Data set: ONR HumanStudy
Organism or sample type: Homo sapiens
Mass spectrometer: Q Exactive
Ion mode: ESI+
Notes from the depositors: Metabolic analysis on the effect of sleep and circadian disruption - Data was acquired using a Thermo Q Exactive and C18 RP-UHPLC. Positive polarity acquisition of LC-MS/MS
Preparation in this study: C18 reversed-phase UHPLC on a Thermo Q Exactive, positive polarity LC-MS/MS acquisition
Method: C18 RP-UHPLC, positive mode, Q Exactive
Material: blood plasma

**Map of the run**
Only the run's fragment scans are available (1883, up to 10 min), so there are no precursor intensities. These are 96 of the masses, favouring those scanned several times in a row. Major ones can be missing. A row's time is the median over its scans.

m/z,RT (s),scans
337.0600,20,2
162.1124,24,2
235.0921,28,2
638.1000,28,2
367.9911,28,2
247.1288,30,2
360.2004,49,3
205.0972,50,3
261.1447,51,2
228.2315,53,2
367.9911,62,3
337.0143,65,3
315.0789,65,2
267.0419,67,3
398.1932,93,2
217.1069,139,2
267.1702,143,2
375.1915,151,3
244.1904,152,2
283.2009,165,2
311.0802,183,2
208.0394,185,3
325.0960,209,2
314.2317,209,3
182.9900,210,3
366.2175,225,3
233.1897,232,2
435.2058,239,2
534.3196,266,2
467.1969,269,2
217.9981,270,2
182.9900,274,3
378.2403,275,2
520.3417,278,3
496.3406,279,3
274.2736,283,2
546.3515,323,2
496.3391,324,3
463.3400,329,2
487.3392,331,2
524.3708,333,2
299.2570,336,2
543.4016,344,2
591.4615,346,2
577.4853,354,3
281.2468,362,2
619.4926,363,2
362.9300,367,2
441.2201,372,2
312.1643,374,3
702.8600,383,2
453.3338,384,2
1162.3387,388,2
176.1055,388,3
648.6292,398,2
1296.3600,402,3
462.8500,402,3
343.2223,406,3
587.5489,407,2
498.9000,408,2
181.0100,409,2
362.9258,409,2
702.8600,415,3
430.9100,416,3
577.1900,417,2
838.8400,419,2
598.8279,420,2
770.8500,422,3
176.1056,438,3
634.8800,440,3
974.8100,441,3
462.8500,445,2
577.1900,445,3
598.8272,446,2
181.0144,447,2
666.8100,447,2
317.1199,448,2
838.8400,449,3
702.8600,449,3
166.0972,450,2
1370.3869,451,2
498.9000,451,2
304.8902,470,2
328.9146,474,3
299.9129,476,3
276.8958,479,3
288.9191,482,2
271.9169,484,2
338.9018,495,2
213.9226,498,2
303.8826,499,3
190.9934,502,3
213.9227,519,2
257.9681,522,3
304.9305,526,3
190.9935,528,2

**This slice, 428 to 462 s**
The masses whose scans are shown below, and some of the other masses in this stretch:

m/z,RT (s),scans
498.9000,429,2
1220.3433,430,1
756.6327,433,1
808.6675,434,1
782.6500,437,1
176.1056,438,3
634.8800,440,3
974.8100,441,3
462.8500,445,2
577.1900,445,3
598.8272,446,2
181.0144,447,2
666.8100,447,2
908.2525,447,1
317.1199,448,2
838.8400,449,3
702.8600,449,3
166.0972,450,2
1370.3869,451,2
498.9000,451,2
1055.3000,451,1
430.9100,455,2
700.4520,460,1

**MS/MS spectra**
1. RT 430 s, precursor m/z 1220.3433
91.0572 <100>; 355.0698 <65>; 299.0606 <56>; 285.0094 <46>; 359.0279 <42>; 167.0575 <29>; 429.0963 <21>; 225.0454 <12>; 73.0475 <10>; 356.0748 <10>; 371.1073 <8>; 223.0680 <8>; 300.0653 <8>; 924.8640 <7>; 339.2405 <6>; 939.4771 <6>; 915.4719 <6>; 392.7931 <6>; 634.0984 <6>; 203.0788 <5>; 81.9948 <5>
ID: Likely siloxane background ion. Estimated probability 0.95.

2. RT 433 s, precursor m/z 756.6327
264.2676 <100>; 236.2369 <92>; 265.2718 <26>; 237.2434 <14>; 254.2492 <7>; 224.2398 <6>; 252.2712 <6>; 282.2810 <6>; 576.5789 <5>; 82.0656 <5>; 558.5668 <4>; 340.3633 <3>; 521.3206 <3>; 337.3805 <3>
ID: Level 3: HexCer 38:1;O2 | C44H85NO8 | [M+H]+.
Annotated peaks: 82.0656: C5H8N+; 236.2369: C16H30N+; 254.2492: C16H32NO+; 264.2676: C18H34N+

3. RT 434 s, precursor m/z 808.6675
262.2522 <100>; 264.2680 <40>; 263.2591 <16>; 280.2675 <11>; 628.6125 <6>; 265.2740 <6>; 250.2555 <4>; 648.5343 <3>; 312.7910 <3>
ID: [M+H]+ of HexCer 42:3;O2, C48H89NO8 (rule-based lipid annotation).
Annotated peaks: 262.2522: C18H32N+; 264.2680: C18H34N+

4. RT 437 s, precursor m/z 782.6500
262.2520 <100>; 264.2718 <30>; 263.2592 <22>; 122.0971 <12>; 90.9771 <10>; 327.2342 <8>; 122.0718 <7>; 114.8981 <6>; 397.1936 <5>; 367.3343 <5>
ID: Best ion formula, uncertain: C46H88NO8+. Estimated probability 0.82.
Annotated peaks: 122.0971: C8H12N+; 262.2520: C18H32N+; 367.3343: C27H43+

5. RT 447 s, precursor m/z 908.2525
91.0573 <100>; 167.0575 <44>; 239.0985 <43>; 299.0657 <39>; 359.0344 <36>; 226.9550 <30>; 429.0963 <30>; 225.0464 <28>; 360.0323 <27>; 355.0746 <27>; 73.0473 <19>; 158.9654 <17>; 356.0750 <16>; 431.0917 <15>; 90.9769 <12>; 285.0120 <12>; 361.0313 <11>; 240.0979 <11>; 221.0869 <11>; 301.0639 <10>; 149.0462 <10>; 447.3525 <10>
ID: Likely siloxane background ion. Estimated probability 0.95.

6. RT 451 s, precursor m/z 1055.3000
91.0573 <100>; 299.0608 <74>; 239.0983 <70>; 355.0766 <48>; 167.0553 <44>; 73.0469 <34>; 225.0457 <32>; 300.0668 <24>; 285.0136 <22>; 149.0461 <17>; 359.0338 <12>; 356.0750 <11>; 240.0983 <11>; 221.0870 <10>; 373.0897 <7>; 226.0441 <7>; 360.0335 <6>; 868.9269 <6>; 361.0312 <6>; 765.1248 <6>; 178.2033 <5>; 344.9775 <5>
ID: Likely siloxane background ion. Estimated probability 0.95.

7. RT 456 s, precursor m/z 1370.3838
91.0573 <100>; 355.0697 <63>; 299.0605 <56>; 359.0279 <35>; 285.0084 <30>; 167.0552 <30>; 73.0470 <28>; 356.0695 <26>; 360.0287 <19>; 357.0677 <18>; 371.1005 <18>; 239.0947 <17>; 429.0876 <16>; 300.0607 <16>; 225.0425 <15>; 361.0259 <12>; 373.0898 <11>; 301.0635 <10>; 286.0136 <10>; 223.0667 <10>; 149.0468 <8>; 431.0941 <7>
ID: Likely siloxane background ion. Estimated probability 0.95.

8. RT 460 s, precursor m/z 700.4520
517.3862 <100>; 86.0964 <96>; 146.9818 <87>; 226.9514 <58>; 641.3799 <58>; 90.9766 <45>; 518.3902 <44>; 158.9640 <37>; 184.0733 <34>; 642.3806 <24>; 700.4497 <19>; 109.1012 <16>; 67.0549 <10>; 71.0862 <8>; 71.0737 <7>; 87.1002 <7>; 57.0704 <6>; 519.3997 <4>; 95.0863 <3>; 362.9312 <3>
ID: Tentatively the lipid PC 27:1;O (C35H68NO9P, [M+Na]+). Estimated probability 0.59.
Annotated peaks: 57.0704: C4H9+; 67.0549: C5H7+; 71.0862: C5H11+; 86.0964: C5H12N+; 109.1012: C8H13+; 146.9818: C2H5NaO4P+; 641.3799: C32H59NaO9P+ loss of C3H9N; 700.4497: precursor

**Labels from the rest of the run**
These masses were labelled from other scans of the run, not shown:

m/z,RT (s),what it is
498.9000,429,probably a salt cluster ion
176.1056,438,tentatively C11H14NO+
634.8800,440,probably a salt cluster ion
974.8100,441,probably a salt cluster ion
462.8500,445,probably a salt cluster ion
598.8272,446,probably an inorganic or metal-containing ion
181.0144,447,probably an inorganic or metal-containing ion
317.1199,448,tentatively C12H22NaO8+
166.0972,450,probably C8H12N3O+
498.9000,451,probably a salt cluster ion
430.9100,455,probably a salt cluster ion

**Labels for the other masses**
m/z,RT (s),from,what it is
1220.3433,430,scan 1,probably a siloxane background ion
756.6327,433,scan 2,"HexCer 38:1;O2, C44H85NO8 [M+H]+"
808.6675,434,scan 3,"HexCer 42:3;O2, C48H89NO8 [M+H]+"
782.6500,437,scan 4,tentatively C46H88NO8+
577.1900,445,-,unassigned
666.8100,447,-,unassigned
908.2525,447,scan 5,probably a siloxane background ion
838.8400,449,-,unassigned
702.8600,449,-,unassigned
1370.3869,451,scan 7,probably a siloxane background ion
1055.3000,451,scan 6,probably a siloxane background ion
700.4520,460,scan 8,"tentatively PC 27:1;O, C35H68NO9P [M+Na]+"